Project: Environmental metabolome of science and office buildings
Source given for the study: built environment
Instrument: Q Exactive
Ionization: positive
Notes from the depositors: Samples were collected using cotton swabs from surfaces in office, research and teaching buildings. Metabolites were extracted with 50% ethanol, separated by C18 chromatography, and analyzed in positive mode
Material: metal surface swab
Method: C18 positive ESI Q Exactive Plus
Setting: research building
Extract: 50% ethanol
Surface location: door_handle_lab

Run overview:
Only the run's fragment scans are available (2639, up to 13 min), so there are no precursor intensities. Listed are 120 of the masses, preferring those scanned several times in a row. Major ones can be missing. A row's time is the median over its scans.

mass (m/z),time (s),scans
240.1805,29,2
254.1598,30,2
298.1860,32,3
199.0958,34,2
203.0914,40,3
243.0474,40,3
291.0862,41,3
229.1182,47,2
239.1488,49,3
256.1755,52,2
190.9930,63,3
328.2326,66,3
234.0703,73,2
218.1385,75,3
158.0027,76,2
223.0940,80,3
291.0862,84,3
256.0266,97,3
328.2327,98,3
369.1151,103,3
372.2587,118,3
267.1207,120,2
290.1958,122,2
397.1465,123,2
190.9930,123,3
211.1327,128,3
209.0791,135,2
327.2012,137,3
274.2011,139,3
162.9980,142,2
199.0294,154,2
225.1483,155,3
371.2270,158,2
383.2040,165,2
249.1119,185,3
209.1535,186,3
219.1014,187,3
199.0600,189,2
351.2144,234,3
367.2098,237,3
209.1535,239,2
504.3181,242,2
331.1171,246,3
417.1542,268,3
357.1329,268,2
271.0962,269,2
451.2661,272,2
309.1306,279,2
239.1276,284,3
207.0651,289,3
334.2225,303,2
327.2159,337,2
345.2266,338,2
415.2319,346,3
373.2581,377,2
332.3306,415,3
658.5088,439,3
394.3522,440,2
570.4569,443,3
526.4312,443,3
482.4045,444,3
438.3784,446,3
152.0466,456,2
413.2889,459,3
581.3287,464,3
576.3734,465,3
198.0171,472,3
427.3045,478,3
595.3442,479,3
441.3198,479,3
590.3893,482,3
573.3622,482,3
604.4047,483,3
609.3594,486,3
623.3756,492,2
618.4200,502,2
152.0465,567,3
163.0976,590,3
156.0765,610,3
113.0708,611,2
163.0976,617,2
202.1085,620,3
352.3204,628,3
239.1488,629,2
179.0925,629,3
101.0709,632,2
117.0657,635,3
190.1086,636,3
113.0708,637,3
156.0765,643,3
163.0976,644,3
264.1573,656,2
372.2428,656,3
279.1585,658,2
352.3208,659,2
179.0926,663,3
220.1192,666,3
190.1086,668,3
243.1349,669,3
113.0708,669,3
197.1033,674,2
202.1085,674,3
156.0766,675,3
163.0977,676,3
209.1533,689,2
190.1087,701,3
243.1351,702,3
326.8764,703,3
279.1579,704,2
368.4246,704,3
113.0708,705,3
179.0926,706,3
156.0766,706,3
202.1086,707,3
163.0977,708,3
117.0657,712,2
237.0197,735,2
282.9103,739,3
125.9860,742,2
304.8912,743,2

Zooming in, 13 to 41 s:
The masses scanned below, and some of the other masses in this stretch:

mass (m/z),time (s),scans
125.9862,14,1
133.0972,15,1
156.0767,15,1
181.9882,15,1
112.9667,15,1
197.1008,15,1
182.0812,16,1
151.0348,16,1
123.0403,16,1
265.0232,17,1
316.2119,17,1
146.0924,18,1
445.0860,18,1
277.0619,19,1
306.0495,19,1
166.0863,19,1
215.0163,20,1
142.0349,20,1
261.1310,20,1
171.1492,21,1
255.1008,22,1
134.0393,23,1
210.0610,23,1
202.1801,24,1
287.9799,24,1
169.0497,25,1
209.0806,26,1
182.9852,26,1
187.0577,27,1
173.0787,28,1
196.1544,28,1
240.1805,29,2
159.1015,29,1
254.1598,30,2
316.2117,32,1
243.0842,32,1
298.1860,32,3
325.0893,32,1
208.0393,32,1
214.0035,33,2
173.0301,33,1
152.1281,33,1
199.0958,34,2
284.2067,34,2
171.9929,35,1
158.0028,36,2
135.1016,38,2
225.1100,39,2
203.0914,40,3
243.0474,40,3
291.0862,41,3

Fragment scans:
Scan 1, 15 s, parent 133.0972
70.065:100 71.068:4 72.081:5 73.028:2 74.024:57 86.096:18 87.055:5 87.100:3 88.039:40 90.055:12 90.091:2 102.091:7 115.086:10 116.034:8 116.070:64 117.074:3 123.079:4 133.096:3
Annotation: Composition C5H13N2O2+; not identified further. (p = 0.98). Likely class: Carboxylic acids and derivatives. This scan alone may not settle the call.
Annotated peaks:
  133.096: precursor
  116.070: C5H10NO2+
  115.086: C5H11N2O+
  90.055: C3H8NO2+
  88.039: C3H6NO2+
  87.055: C3H7N2O+
  74.024: C2H4NO2+
  72.081: C4H10N+
  70.065: C4H8N+

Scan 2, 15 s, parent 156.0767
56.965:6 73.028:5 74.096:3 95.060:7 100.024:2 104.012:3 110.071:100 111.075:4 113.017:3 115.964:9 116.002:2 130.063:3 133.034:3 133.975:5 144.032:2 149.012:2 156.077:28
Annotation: Tentatively histidine, NC(Cc1c[nH]cn1)C(=O)O (C6H9N3O2, [M+H]+). This scan alone may not settle the call. (p = 0.54).
Ranked candidates for C6H9N3O2 [M+H]+:
  histidine, NC(Cc1c[nH]cn1)C(=O)O 0.54
  none of these 0.46
Annotated peaks:
  156.077: precursor
  110.071: C5H8N3+
  95.060: C5H7N2+
  73.028: C3H5O2+

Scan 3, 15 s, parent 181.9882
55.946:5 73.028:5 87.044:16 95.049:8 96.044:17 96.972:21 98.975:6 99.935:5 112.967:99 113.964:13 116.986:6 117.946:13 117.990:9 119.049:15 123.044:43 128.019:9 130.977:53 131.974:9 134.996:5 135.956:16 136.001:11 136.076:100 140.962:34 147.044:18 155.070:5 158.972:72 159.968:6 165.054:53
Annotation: Reads as inorganic or metal-containing ion. This scan alone may not settle the call. (p = 0.78)

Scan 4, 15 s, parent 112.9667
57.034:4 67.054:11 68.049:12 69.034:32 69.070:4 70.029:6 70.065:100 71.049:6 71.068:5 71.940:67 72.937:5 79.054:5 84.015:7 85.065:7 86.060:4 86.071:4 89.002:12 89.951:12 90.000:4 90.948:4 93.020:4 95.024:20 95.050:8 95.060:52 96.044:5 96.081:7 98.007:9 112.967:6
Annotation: No confident formula. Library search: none.

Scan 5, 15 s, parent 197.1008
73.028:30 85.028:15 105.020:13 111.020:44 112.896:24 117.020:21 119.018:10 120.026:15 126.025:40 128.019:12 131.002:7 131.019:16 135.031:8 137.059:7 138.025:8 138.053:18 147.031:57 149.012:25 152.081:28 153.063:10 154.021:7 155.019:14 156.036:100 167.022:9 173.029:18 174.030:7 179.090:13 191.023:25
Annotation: Composition C6H14N4NaO2+; not identified further. This scan alone may not settle the call. Much of the strong signal is not assigned to this ion.

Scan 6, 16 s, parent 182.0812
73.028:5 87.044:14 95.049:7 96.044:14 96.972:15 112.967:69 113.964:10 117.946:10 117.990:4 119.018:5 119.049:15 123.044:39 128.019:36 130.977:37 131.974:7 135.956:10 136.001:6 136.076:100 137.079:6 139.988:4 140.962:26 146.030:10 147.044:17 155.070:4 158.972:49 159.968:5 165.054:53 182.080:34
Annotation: Tentatively Tyrosine, NC(Cc1ccc(O)cc1)C(=O)O (C9H11NO3, [M+H]+). (p = 0.65).
Ranked candidates for C9H11NO3 [M+H]+:
  Tyrosine, NC(Cc1ccc(O)cc1)C(=O)O 0.65
  none of these 0.35
Annotated peaks:
  182.080: precursor
  165.054: C9H9O3+
  155.070: C8H11O3+
  147.044: C9H7O2+
  136.076: C8H10NO+
  123.044: C7H7O2+
  119.049: C8H7O+
  96.044: C5H6NO+
  95.049: C6H7O+
  87.044: C4H7O2+
  73.028: C3H5O2+

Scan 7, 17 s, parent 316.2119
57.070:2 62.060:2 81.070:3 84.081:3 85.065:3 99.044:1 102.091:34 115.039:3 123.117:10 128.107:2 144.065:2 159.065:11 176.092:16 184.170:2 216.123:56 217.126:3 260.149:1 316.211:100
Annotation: Tentatively COC(=O)CCC(=O)OCCN1C(C)(C)CC(O)CC1(C)C (C16H29NO5, [M+H]+). (p = 0.64).
Ranked candidates for C16H29NO5 [M+H]+:
  COC(=O)CCC(=O)OCCN1C(C)(C)CC(O)CC1(C)C 0.64
  C=C(CC(=O)OC)OOCCN1C(C)(C)CC(O)CC1(C)C 0.06
  COC(=O)CCC(=O)OCCN1C(C)(C)CCC(O)C1(C)C 0.03
  none of these 0.27
Annotated peaks:
  316.211: precursor
  216.123: C10H18NO4+
  176.092: C7H14NO4+
  159.065: C7H11O4+
  123.117: C9H15+
  115.039: C5H7O3+
  102.091: C5H12NO+
  85.065: C5H9O+
  84.081: C5H10N+
  81.070: C6H9+

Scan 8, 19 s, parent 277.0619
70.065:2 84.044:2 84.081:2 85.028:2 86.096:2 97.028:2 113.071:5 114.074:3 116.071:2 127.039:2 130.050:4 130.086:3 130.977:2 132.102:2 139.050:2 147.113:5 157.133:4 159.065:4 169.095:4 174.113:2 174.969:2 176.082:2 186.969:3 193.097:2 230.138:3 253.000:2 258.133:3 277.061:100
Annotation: By mass alone: 139.050 C6H7N2O2+, 130.086 C6H12NO2+, 130.050 C5H8NO3+, 116.071 C5H10NO2+, 113.071 C5H9N2O+, 97.028 C5H5O2+, 86.096 C5H12N+, 85.028 C4H5O2+, 84.081 C5H10N+, 84.044 C4H6NO+, 70.065 C4H8N+. Commonly read as 86.096 (leucine or isoleucine immonium), 84.081 (lysine or pipecolate immonium), 84.044 (glutamate or glutamine fragment), though other structures fit. No confident formula. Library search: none.

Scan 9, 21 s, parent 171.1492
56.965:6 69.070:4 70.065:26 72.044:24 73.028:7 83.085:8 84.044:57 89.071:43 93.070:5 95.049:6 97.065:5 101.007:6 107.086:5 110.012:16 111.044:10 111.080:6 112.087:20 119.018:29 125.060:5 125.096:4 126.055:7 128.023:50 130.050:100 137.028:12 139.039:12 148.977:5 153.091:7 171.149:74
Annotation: Ion formula probably C9H19N2O+.

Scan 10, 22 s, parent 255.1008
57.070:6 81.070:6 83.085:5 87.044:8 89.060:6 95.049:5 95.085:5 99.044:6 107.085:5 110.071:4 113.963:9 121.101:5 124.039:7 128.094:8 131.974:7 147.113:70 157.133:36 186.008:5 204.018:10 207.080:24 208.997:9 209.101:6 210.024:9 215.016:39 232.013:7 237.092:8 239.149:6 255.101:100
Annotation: By mass alone: 157.133 C8H17N2O+, 147.113 C6H15N2O2+, 121.101 C9H13+, 110.071 C5H8N3+, 107.085 C8H11+, 99.044 C5H7O2+, 95.085 C7H11+, 95.049 C6H7O+, 89.060 C4H9O2+, 87.044 C4H7O2+, 83.085 C6H11+, 81.070 C6H9+, 57.070 C4H9+. No confident formula. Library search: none.

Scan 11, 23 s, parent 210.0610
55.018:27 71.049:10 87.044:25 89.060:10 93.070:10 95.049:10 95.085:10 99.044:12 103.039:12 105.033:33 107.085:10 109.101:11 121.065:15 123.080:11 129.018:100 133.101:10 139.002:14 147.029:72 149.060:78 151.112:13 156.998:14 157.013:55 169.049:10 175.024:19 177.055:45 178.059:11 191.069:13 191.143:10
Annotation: Likely formula C6H8O7 ([M+NH4]+, ion C6H12NO7+). (p = 0.95).
Ranked candidates for C6H8O7 [M+NH4]+:
  Citric acid, O=C(O)CC(O)(CC(=O)O)C(=O)O 0.28
  1-hydroxypropane-1,1,3-tricarboxylic acid, O=C(O)CCC(O)(C(=O)O)C(=O)O 0.06
  2-(dioxiran-3-ylmethyl)-2-hydroxybutanedioic acid, O=C(O)CC(O)(CC1OO1)C(=O)O 0.03
  none of these 0.63
Annotated peaks:
  175.024: C6H7O6+
  157.013: C6H5O5+
  147.029: C5H7O5+
  129.018: C5H5O4+
  103.039: C4H7O3+
  99.044: C5H7O2+
  89.060: C4H9O2+
  87.044: C4H7O2+
  71.049: C4H7O+
  55.018: C3H3O+

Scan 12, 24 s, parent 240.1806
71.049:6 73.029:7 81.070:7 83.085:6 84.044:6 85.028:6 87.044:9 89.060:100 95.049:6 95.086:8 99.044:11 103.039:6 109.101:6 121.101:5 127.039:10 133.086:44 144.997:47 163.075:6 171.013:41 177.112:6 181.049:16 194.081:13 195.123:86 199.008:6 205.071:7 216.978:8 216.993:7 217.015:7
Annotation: Likely formula C10H22O5 ([M+NH4]+, ion C10H26NO5+). (p = 0.76).
Ranked candidates for C10H22O5 [M+NH4]+:
  3,6,9,12-Tetraoxatetradecan-1-ol, CCOCCOCCOCCOCCO 0.21
  none of these 0.79
Annotated peaks:
  195.123: C8H19O5+
  177.112: C8H17O4+
  121.101: C9H13+
  109.101: C8H13+
  103.039: C4H7O3+
  99.044: C5H7O2+
  95.086: C7H11+
  95.049: C6H7O+
  89.060: C4H9O2+
  87.044: C4H7O2+
  85.028: C4H5O2+
  83.085: C6H11+
  81.070: C6H9+
  73.029: C3H5O2+
  71.049: C4H7O+

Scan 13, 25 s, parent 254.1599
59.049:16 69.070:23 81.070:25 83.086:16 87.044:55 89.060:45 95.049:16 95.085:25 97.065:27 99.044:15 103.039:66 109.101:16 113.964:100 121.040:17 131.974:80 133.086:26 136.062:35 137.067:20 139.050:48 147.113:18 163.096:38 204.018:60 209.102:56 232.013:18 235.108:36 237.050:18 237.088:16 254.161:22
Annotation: Ion formula probably C10H24NO6+. This scan alone may not settle the call. (p = 0.71).
Annotated peaks:
  254.161: precursor
  209.102: C8H17O6+
  163.096: C7H15O4+
  133.086: C6H13O3+
  109.101: C8H13+
  103.039: C4H7O3+
  99.044: C5H7O2+
  97.065: C6H9O+
  95.085: C7H11+
  95.049: C6H7O+
  89.060: C4H9O2+
  87.044: C4H7O2+
  83.086: C6H11+
  81.070: C6H9+
  69.070: C5H9+
  59.049: C3H7O+

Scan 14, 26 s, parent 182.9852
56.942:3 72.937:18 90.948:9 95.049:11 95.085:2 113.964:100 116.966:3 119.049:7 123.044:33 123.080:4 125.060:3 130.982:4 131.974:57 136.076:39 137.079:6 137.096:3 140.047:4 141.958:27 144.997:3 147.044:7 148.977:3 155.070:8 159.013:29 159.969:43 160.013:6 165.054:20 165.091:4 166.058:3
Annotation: Likely iron adduct ion: FeC5H7N2O2+. (p = 0.77)

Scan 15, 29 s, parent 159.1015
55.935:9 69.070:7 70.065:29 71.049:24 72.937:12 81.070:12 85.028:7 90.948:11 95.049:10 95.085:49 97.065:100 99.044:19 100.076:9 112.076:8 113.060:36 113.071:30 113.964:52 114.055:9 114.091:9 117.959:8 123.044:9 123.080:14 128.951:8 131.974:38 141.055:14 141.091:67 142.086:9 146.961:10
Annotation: Neutral losses: H2O to 141.091, 2 H2O to 123.080, C2H6O to 113.060, CH2O2 + H2O to 95.085. By mass alone: 141.091 C8H13O2+, 114.091 C6H12NO+, 114.055 C5H8NO2+, 113.071 C5H9N2O+, 113.060 C6H9O2+, 112.076 C6H10NO+, 100.076 C5H10NO+, 99.044 C5H7O2+, 97.065 C6H9O+, 95.085 C7H11+, 85.028 C4H5O2+, 81.070 C6H9+, 71.049 C4H7O+, 69.070 C5H9+. No confident formula. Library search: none.

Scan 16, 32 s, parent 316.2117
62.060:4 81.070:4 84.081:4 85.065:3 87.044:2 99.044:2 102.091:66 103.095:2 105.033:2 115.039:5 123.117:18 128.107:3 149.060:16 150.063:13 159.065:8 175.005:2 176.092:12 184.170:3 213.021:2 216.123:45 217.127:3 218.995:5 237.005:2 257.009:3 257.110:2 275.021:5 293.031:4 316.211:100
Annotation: Likely formula C16H29NO5 ([M+H]+, ion C16H30NO5+). (p = 0.86).
Ranked candidates for C16H29NO5 [M+H]+:
  COC(=O)CCC(=O)OCCN1C(C)(C)CC(O)CC1(C)C 0.43
  C=C(CC(=O)OC)OOCCN1C(C)(C)CC(O)CC1(C)C 0.16
  none of these 0.41
Annotated peaks:
  316.211: precursor
  216.123: C10H18NO4+
  184.170: C11H22NO+
  176.092: C7H14NO4+
  159.065: C7H11O4+
  149.060: C9H9O2+
  128.107: C7H14NO+
  123.117: C9H15+
  115.039: C5H7O3+
  102.091: C5H12NO+
  85.065: C5H9O+
  84.081: C5H10N+
  81.070: C6H9+
  62.060: C2H8NO+

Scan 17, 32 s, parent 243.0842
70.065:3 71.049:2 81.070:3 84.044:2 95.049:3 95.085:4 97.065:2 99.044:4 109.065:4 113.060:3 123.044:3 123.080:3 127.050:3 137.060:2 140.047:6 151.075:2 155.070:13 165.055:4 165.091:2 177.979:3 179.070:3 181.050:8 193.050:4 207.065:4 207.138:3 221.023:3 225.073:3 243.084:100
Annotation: Neutral losses: H2O to 225.073. By mass alone: 155.070 C8H11O3+, 127.050 C5H7N2O2+, 113.060 C6H9O2+, 99.044 C5H7O2+, 97.065 C6H9O+, 95.085 C7H11+, 84.044 C4H6NO+, 81.070 C6H9+, 71.049 C4H7O+, 70.065 C4H8N+. Commonly read as 84.044 (glutamate or glutamine fragment), 70.065 (proline immonium), though other structures fit. No confident formula. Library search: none.

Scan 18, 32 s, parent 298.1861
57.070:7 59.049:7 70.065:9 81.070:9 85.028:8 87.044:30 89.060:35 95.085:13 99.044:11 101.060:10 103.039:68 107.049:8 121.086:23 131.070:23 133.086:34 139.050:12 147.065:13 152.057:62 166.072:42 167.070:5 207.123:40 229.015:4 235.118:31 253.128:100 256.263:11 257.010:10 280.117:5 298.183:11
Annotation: Likely formula C12H24O7 ([M+NH4]+, ion C12H28NO7+). This scan alone may not settle the call. (p = 0.87).
Ranked candidates for C12H24O7 [M+NH4]+:
  CCOC(=O)COCCOCCOCCOCCO 0.39
  none of these 0.61
Annotated peaks:
  298.183: precursor
  253.128: C10H21O7+
  235.118: C10H19O6+
  207.123: C9H19O5+
  167.070: C9H11O3+
  147.065: C6H11O4+
  133.086: C6H13O3+
  131.070: C6H11O3+
  121.086: C5H13O3+
  107.049: C7H7O+
  103.039: C4H7O3+
  101.060: C5H9O2+
  99.044: C5H7O2+
  95.085: C7H11+
  89.060: C4H9O2+
  87.044: C4H7O2+
  85.028: C4H5O2+
  81.070: C6H9+
  59.049: C3H7O+
  57.070: C4H9+

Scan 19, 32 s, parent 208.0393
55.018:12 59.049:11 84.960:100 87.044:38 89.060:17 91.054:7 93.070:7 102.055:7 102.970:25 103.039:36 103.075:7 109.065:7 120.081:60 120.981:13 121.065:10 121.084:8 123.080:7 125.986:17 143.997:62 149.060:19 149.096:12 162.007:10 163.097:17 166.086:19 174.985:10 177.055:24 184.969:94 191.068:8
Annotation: By mass alone: 103.039 C4H7O3+, 102.055 C4H8NO2+, 89.060 C4H9O2+, 87.044 C4H7O2+, 59.049 C3H7O+, 55.018 C3H3O+. Commonly read as 89.060 (polyethylene glycol unit), though other structures fit. No confident formula. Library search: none.

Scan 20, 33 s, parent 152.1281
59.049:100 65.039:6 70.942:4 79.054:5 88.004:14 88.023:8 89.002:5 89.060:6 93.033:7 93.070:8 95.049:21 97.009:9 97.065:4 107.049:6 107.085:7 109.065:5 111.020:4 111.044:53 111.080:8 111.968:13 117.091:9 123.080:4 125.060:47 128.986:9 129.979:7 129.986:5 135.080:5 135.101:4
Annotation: Likely formula C6H14O3 ([M+NH4]+, ion C6H18NO3+). Much of the strong signal is not assigned to this ion.

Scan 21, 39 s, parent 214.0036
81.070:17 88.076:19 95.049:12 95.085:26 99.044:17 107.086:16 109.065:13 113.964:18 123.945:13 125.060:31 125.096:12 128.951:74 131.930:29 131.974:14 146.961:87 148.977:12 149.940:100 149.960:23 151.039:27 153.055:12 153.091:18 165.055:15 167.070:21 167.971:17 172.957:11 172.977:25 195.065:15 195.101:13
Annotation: Likely iron adduct ion: FeC6H10N2O3+. (p = 0.76)

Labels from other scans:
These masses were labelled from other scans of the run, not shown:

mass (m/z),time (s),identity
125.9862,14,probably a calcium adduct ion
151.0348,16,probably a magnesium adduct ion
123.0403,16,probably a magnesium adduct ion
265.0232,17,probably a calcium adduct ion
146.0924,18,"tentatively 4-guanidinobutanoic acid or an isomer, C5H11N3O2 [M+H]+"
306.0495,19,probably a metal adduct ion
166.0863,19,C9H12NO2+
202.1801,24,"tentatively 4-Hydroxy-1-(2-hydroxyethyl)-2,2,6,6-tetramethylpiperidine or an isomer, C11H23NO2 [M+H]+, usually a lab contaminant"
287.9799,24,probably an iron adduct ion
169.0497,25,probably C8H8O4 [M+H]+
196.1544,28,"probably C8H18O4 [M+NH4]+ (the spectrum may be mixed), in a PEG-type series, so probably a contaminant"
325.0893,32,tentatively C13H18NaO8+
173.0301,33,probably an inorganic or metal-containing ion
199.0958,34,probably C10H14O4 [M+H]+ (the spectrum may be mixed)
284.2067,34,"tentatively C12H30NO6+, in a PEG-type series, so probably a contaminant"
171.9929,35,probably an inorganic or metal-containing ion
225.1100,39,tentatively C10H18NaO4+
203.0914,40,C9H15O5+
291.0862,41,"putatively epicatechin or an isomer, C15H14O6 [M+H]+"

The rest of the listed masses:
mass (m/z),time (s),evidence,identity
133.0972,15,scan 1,probably C5H13N2O2+
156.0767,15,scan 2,"tentatively histidine, C6H9N3O2 [M+H]+"
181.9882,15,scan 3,probably an inorganic or metal-containing ion
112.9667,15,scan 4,unlabelled
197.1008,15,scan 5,probably C6H14N4NaO2+ (the spectrum may be mixed)
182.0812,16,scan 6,"tentatively Tyrosine, C9H11NO3 [M+H]+"
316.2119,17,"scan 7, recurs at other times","tentatively COC(=O)CCC(=O)OCCN1C(C)(C)CC(O)CC1(C)C, C16H29NO5 [M+H]+, usually a lab contaminant (perhaps background, or a peak's tail)"
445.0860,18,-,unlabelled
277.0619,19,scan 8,unlabelled
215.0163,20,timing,probably [M+Na]+ of the molecule that gives 210.0610 (C6H8O7)
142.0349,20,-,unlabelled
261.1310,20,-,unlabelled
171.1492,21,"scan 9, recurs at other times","tentatively C9H19N2O+ (perhaps background, or a peak's tail)"
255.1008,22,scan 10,unlabelled
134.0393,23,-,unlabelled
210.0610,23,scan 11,probably C6H8O7 [M+NH4]+
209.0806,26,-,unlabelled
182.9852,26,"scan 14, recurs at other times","probably an iron adduct ion (perhaps background, or a peak's tail)"
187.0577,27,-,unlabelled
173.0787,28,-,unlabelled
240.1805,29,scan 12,"probably C10H22O5 [M+NH4]+, in a PEG-type series, so probably a contaminant"
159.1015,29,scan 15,unlabelled
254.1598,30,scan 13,tentatively C10H24NO6+
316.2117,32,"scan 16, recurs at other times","probably C16H29NO5 [M+H]+ (perhaps background, or a peak's tail)"
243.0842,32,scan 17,unlabelled
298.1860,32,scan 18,probably C12H24O7 [M+NH4]+
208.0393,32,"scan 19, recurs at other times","unlabelled (perhaps background, or a peak's tail)"
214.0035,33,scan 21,probably an iron adduct ion
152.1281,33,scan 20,"probably C6H14O3 [M+NH4]+ (the spectrum may be mixed), in a PEG-type series, so probably a contaminant"
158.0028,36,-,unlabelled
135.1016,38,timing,"probably [M+H]+ of the molecule that gives 152.1281 (C6H14O3), in a PEG-type series, so probably a contaminant"
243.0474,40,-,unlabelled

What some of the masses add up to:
- At 23 s, 2 masses probably come from one molecule, C6H8O7: 210.0610 [M+NH4]+ and 215.0163 [M+Na]+.
- At 33 s, 2 masses probably come from one molecule, C6H14O3, in a PEG-type series, so probably a contaminant: 152.1281 [M+NH4]+ and 135.1016 [M+H]+.